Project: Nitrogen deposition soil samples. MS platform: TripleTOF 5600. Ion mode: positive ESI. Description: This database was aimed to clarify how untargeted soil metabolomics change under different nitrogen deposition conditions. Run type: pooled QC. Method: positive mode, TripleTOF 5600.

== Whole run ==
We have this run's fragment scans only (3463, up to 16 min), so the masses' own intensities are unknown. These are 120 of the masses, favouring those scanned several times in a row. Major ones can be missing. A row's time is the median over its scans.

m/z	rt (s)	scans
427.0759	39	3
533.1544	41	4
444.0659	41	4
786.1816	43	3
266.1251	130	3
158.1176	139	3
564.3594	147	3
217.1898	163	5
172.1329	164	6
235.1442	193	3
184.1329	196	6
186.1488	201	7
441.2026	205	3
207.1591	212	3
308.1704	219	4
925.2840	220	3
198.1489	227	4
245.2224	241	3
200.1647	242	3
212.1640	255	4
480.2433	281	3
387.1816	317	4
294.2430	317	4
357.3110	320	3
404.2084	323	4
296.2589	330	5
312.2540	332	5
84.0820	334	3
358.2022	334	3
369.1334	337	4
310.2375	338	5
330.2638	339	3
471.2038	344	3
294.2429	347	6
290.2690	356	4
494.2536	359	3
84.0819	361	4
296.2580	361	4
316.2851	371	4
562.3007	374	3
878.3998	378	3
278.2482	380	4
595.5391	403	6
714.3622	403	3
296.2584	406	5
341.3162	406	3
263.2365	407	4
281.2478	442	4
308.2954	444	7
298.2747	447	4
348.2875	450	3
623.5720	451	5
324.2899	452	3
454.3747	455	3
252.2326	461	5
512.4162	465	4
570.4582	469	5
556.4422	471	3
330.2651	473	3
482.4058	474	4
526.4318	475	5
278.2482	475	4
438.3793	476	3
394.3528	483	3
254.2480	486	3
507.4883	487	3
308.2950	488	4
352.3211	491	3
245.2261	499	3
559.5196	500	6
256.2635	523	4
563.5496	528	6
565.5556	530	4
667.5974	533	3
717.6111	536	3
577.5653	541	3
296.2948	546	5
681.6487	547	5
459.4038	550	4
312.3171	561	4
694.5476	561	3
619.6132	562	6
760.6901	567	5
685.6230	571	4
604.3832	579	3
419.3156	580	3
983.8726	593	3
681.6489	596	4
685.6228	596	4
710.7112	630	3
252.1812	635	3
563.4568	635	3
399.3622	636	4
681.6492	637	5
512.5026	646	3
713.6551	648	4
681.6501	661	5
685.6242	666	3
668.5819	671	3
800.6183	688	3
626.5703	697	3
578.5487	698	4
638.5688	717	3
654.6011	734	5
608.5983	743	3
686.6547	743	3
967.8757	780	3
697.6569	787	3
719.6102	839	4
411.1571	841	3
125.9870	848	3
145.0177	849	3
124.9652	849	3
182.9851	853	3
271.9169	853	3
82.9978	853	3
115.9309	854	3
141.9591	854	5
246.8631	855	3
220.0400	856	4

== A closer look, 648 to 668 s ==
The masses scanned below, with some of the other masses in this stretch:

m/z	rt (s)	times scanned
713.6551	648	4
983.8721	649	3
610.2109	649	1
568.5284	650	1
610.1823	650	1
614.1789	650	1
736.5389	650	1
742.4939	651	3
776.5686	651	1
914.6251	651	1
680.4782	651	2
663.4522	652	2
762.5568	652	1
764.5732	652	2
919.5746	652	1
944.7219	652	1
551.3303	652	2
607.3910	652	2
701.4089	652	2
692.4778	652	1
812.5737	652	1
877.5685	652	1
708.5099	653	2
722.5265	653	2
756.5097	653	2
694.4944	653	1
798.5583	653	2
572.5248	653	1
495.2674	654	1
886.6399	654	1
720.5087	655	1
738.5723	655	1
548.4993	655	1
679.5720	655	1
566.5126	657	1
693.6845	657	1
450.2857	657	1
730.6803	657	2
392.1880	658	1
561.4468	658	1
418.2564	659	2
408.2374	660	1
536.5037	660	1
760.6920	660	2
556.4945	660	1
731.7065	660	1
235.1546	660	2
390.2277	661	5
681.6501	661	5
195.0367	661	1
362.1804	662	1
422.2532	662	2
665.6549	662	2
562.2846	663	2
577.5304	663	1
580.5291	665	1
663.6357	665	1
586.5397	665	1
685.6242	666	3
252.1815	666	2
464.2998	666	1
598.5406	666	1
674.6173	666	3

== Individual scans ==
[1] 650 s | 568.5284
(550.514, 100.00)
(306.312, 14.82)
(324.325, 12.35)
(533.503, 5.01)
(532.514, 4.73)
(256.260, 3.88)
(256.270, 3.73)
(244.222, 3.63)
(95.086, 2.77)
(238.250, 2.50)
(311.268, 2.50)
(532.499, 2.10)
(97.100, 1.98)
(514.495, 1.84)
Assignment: Tentative composition C35H70NO4+. This scan alone may not settle the call.

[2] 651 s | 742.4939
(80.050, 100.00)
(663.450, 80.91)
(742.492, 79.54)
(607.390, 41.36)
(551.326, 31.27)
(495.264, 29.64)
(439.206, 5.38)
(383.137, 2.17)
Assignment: Low-mass fragments fit 80.050 C5H6N+. Candidate ion formulas, none certain: C40H72NO9S+, score 0.10. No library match.

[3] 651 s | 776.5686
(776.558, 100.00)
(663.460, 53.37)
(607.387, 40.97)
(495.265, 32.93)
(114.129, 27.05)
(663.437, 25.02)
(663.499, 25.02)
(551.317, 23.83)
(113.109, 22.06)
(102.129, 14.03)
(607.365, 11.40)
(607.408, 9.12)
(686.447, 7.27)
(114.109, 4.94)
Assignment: Low-mass fragments fit 114.129 C7H16N+, 102.129 C6H16N+. No confident formula. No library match.

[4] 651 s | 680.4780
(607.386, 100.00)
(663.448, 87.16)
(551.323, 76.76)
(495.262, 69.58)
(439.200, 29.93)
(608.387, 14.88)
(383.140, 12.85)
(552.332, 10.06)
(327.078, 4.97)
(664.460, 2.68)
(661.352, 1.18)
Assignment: Precursor loses NH3 to 663.448. Tentative composition C42H67NO4P+. Another ion of the same compound would help confirm this.

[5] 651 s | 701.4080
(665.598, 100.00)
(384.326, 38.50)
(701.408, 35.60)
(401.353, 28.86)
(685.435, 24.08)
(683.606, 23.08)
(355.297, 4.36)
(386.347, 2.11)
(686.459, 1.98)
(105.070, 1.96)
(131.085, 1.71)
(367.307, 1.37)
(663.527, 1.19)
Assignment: Tentative composition C42H63KO4P+. Another ion of the same compound would help confirm this. Some main peaks are unassigned, so the spectrum may be mixed.

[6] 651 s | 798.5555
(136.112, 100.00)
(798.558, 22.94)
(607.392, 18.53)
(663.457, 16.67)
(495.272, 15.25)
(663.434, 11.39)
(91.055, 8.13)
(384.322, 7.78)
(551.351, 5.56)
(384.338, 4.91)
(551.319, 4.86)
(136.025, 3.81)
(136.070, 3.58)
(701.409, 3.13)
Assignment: Low-mass fragments fit 136.112 C9H14N+, 91.055 C7H7+. No confident formula. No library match.

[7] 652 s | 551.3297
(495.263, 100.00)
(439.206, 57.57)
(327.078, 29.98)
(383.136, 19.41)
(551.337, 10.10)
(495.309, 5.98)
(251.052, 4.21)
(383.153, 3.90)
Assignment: Fragment formulas: 495.263 C30H40O4P+, 439.206 C26H32O4P+, 327.078 C18H16O4P+. C34H48O4P+; most likely C34H47O4P as [M+H]+. No structure assigned.
Ranked candidates for C34H47O4P [M+H]+:
- bis(2,4-ditert-butylphenyl) phenyl phosphate, CC(C)(C)c1ccc(OP(=O)(Oc2ccccc2)Oc2ccc(C(C)(C)C)cc2C(C)(C)C)c(C(C)(C)C)c1 28%
- CC(C)(C)c1ccc(OP(=O)(Oc2ccc(C(C)(C)C)cc2)Oc2ccc(C(C)(C)C)cc2C(C)(C)C)cc1 (in silico) 3%
- not listed 69%

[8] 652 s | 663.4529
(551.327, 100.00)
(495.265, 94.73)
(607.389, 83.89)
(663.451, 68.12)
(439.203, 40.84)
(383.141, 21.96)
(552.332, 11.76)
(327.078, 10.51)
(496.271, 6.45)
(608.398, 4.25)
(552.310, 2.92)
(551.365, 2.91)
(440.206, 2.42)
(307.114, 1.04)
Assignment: Peaks explained: 607.389 C38H56O4P+, 551.327 C34H48O4P+, 495.265 C30H40O4P+, 439.203 C26H32O4P+. Level 2: Tris(2,4-di-tert-butylphenyl)phosphate | C42H63O4P | [M+H]+ | CC(C)(C)c1ccc(OP(=O)(Oc2ccc(C(C)(C)C)cc2C(C)(C)C)Oc2ccc(C(C)(C)C)cc2C(C)(C)C)c(C(C)(C)C)c1. (Organic phosphoric acids and derivatives)

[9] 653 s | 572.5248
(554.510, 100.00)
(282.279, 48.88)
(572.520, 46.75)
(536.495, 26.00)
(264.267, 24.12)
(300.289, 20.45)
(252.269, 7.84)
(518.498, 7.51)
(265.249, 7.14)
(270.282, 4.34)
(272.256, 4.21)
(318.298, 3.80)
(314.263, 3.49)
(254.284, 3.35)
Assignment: Tentative composition C34H70NO5+. Another ion of the same compound would help confirm this.

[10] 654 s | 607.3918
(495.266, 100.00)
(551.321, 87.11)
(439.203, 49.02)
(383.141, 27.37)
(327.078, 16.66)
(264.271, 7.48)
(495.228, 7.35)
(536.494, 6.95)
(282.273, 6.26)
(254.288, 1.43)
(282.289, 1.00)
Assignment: Assigned ions: 495.266 C30H40O4P+, 439.203 C26H32O4P+, 383.141 C22H24O4P+, 327.078 C18H16O4P+. C38H56O4P+; most likely C38H55O4P as [M+H]+. No structure assigned.
Ranked candidates for C38H55O4P [M+H]+:
- CC(C)(C)c1ccc(OP(=O)(Oc2ccc(C(C)(C)C)cc2C(C)(C)C)Oc2ccc(C(C)(C)C)cc2C(C)(C)C)cc1 (in silico) 16%
- (2-tert-butylphenyl) bis(2,4-ditert-butylphenyl) phosphate, CC(C)(C)c1ccc(OP(=O)(Oc2ccccc2C(C)(C)C)Oc2ccc(C(C)(C)C)cc2C(C)(C)C)c(C(C)(C)C)c1 4%
- not listed 80%

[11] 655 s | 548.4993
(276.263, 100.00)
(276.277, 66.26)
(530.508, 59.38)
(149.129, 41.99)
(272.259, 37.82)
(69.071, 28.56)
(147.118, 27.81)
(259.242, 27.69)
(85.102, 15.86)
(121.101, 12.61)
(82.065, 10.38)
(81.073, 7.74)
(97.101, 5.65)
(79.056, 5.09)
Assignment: Tentative composition C35H66NO3+. This scan alone may not settle the call.

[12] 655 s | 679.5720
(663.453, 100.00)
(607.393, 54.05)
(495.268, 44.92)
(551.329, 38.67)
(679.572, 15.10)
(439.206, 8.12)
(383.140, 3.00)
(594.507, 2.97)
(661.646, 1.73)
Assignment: Tentative composition C42H76N2NaO3+. Another ion of the same compound would help confirm this. Some main peaks are unassigned, so the spectrum may be mixed.

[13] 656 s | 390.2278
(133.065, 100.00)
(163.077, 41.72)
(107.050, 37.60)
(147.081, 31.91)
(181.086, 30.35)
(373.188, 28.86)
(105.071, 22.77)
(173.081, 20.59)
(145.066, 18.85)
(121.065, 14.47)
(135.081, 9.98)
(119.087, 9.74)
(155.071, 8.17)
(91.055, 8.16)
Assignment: Assigned ions: 181.086 C10H13O3+, 163.077 C10H11O2+, 147.081 C10H11O+, 133.065 C9H9O+, 107.050 C7H7O+, 105.071 C8H9+. The ion is C22H32NO5+.

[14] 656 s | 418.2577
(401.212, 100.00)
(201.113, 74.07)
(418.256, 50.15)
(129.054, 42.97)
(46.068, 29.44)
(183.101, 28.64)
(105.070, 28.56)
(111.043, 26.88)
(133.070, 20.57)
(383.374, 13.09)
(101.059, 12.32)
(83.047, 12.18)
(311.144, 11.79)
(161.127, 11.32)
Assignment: Low-mass fragments fit 105.070 C8H9+. No confident formula. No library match.

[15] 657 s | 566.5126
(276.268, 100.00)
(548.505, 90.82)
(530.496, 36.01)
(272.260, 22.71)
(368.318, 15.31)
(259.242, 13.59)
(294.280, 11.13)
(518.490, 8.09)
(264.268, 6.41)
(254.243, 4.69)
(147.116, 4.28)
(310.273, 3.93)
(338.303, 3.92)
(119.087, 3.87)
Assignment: Precursor loses H2O to 548.505. Assigned ions: 548.505 C35H66NO3+, 530.496 C35H64NO2+, 368.318 C22H42NO3+, 276.268 C19H34N+, 272.260 C16H34NO2+, 259.242 C19H31+. C35H68NO4+; most likely C35H67NO4 as [M+H]+. No structure assigned. Class: Sphingolipids.

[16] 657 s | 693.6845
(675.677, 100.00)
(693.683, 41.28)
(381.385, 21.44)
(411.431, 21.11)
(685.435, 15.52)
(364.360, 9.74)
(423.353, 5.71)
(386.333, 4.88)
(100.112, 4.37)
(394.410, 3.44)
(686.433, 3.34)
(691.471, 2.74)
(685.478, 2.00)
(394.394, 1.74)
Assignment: Precursor loses H2O to 675.677. Peaks explained: 675.677 C44H87N2O2+, 411.431 C26H55N2O+, 381.385 C24H49N2O+, 364.360 C24H46NO+, 100.112 C6H14N+. Tentative composition C44H89N2O3+.

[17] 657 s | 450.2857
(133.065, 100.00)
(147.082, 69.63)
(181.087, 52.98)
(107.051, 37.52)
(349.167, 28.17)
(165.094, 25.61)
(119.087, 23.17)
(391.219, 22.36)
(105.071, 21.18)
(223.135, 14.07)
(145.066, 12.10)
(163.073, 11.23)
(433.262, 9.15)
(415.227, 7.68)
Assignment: Fragment formulas: 181.087 C10H13O3+, 147.082 C10H11O+, 133.065 C9H9O+. C25H40NO6+; most likely C25H36O6 as [M+NH4]+. No structure assigned. Class: Benzene and substituted derivatives.

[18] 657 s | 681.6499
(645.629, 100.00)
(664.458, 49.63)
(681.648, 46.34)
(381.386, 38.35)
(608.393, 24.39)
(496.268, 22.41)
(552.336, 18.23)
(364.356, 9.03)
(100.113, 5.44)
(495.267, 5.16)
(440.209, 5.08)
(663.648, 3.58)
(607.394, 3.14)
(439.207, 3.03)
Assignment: Assigned product ions: 645.629 C42H81N2O2+, 381.386 C24H49N2O+, 364.356 C24H46NO+, 100.113 C6H14N+. C42H85N2O4+; most likely C42H84N2O4 as [M+H]+. No structure assigned. Class: Fatty Acyls.
Ranked candidates for C42H84N2O4 [M+H]+:
- CCCCCCC(O)CCCCCCCCCCC(=O)NCCCCCCNC(=O)CCCCCCCCCCC(O)CCCCCC 24%
- CCCCCCCCC(O)CCCCCCCCC(=O)NCCCCCCNC(=O)CCCCCCCCC(O)CCCCCCCC 5%
- not listed 71%

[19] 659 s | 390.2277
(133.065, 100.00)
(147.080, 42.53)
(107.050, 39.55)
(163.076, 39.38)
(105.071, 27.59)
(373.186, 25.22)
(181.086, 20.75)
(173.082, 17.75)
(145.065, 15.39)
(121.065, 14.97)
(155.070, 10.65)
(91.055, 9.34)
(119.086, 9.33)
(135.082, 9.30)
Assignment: Assigned ions: 181.086 C10H13O3+, 163.076 C10H11O2+, 147.080 C10H11O+, 133.065 C9H9O+, 107.050 C7H7O+, 105.071 C8H9+. The ion is C22H32NO5+.

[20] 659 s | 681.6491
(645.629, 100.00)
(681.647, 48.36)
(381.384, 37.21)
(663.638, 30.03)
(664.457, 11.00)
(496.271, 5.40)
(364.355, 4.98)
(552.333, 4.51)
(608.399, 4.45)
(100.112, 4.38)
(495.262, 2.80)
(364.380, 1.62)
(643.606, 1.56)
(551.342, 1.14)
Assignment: Fragments: 645.629 C42H81N2O2+, 381.384 C24H49N2O+. The ion is C42H85N2O4+. Class: Fatty Acyls.

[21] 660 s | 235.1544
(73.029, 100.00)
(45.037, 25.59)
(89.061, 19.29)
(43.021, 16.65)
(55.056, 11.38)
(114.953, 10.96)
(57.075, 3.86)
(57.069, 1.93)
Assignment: Fragments: 89.061 C4H9O2+, 73.029 C3H5O2+. C11H23O5+; most likely C11H22O5 as [M+H]+. No structure assigned. Class: Carboxylic acids and derivatives.
Ranked candidates for C11H22O5 [M+H]+:
- 2-[2-(2-butoxyethoxy)ethoxy]ethyl formate, CCCCOCCOCCOCCOC=O 20%
- not listed 80%

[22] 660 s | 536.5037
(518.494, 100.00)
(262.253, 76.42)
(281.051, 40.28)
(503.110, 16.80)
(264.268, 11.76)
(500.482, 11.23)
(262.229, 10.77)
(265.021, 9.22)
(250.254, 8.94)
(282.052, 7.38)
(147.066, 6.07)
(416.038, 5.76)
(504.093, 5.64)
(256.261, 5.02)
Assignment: Fragment formulas: 518.494 C34H64NO2+, 500.482 C34H62NO+, 264.268 C18H34N+, 262.253 C18H32N+. C34H66NO3+; most likely C34H65NO3 as [M+H]+. No structure assigned. Class: Sphingolipids.

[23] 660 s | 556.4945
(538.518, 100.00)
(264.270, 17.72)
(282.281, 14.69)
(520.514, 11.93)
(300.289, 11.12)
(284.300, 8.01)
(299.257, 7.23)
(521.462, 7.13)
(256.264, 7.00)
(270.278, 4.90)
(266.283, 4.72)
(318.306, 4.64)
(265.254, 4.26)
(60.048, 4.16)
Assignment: Fragment formulas: 300.289 C18H38NO2+, 299.257 C18H35O3+, 282.281 C18H36NO+, 264.270 C18H34N+. Tentative composition C33H66NO5+. Some main peaks are unassigned, so the spectrum may be mixed.

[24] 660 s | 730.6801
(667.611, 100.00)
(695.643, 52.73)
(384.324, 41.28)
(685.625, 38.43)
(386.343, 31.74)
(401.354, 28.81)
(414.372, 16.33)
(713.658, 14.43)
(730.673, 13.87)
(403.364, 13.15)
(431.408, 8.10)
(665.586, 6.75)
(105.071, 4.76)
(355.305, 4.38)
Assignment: Precursor loses NH3 to 713.658, H2O + NH3 to 695.643, C2H7N to 685.625. No confident formula. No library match.

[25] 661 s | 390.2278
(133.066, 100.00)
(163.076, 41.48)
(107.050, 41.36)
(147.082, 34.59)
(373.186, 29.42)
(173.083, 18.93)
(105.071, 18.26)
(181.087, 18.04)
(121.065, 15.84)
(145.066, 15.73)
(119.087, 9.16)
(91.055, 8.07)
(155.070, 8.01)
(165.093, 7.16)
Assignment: The ion is C22H32NO5+.

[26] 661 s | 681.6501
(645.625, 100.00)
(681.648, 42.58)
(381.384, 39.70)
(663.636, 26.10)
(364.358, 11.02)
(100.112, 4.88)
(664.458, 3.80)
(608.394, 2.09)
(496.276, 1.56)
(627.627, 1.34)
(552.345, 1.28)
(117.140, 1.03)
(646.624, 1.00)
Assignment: Fragments: 663.636 C42H83N2O3+, 645.625 C42H81N2O2+, 381.384 C24H49N2O+, 364.358 C24H46NO+. C42H85N2O4+; most likely C42H84N2O4 as [M+H]+. No structure assigned. Class: Fatty Acyls.
Ranked candidates for C42H84N2O4 [M+H]+:
- CCCCCCC(O)CCCCCCCCCCC(=O)NCCCCCCNC(=O)CCCCCCCCCCC(O)CCCCCC 46%
- CCCCCCCCC(O)CCCCCCCCC(=O)NCCCCCCNC(=O)CCCCCCCCC(O)CCCCCCCC 5%
- not listed 49%

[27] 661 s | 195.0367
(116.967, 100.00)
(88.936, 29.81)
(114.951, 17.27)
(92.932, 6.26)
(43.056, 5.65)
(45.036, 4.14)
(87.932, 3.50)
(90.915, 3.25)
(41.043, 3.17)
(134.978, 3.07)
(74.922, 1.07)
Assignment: Reads as inorganic or metal-containing ion.

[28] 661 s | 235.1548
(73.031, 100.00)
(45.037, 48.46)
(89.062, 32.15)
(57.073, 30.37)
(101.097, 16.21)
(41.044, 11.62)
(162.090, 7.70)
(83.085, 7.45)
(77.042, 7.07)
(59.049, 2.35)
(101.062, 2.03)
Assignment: Tentative composition C11H23O5+. Another ion of the same compound would help confirm this. Some main peaks are unassigned, so the spectrum may be mixed.

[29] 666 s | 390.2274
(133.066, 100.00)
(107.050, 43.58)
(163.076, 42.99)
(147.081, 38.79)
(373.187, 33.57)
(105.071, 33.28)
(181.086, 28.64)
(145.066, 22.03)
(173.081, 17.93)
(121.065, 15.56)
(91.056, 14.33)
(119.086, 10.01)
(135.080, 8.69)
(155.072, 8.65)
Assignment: Fragments: 181.086 C10H13O3+, 163.076 C10H11O2+, 147.081 C10H11O+, 133.066 C9H9O+, 107.050 C7H7O+, 105.071 C8H9+. The ion is C22H32NO5+.

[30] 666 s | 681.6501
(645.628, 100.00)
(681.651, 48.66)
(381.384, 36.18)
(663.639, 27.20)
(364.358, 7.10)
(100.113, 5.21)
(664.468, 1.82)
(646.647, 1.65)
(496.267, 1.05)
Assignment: Assigned ions: 663.639 C42H83N2O3+, 645.628 C42H81N2O2+, 381.384 C24H49N2O+, 364.358 C24H46NO+, 100.113 C6H14N+. C42H85N2O4+; most likely C42H84N2O4 as [M+H]+. No structure assigned. Class: Fatty Acyls.
Ranked candidates for C42H84N2O4 [M+H]+:
- CCCCCCC(O)CCCCCCCCCCC(=O)NCCCCCCNC(=O)CCCCCCCCCCC(O)CCCCCC 46%
- CCCCCCCCC(O)CCCCCCCCC(=O)NCCCCCCNC(=O)CCCCCCCCC(O)CCCCCCCC 5%
- not listed 49%

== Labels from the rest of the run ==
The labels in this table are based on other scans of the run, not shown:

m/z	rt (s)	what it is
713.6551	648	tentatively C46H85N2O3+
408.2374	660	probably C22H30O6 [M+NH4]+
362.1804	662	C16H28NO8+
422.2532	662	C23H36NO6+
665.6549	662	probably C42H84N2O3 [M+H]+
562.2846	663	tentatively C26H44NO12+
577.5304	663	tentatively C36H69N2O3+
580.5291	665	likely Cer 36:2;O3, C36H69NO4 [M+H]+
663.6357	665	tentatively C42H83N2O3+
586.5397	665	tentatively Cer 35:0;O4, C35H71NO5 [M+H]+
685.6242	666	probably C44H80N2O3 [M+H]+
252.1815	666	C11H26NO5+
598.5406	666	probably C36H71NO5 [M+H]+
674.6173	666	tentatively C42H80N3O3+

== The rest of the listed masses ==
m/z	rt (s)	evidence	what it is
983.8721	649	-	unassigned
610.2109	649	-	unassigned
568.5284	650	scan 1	tentatively C35H70NO4+
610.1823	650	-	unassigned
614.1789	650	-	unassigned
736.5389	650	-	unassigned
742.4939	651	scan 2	unassigned
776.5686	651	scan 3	unassigned
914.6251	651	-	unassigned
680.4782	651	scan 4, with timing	probably [M+NH4]+ of the molecule that gives 663.4522 (putatively Tris(2,4-di-tert-butylphenyl)phosphate), usually a lab contaminant
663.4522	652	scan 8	putatively Tris(2,4-di-tert-butylphenyl)phosphate, C42H63O4P [M+H]+, usually a lab contaminant
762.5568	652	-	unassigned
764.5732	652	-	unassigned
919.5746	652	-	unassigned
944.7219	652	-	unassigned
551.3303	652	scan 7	probably C34H47O4P [M+H]+
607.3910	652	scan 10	probably C38H55O4P [M+H]+
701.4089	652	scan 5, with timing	probably [M+K]+ of the molecule that gives 663.4522 (putatively Tris(2,4-di-tert-butylphenyl)phosphate), usually a lab contaminant
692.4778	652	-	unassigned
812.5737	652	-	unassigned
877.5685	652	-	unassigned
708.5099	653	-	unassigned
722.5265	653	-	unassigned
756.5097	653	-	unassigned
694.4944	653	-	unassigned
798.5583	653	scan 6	unassigned
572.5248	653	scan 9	tentatively C34H70NO5+
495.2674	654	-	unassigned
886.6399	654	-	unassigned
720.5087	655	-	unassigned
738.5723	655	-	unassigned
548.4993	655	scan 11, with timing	probably [M+H-H2O]+ of the molecule that gives 566.5126 (C35H67NO4)
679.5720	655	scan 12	tentatively C42H76N2NaO3+ (the spectrum may be mixed)
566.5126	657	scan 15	probably C35H67NO4 [M+H]+
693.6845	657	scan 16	tentatively C44H89N2O3+
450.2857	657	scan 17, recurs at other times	probably C25H36O6 [M+NH4]+ (perhaps background, or a peak's tail)
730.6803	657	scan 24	unassigned
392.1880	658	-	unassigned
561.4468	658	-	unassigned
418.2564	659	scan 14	unassigned
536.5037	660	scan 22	probably C34H65NO3 [M+H]+
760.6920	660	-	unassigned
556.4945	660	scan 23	tentatively C33H66NO5+ (the spectrum may be mixed)
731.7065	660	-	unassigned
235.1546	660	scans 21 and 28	probably C11H22O5 [M+H]+
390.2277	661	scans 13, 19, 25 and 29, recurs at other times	C22H32NO5+ (perhaps background, or a peak's tail)
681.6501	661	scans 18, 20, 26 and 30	probably C42H84N2O4 [M+H]+
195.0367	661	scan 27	probably an inorganic or metal-containing ion
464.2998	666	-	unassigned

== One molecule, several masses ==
- At 652 s, 3 masses probably come from one molecule, putatively Tris(2,4-di-tert-butylphenyl)phosphate (C42H63O4P), usually a lab contaminant: 663.4522 [M+H]+, 680.4782 [M+NH4]+ and 701.4089 [M+K]+.
- At 657 s, 2 masses probably come from one molecule, C35H67NO4: 566.5126 [M+H]+ and 548.4993 [M+H-H2O]+.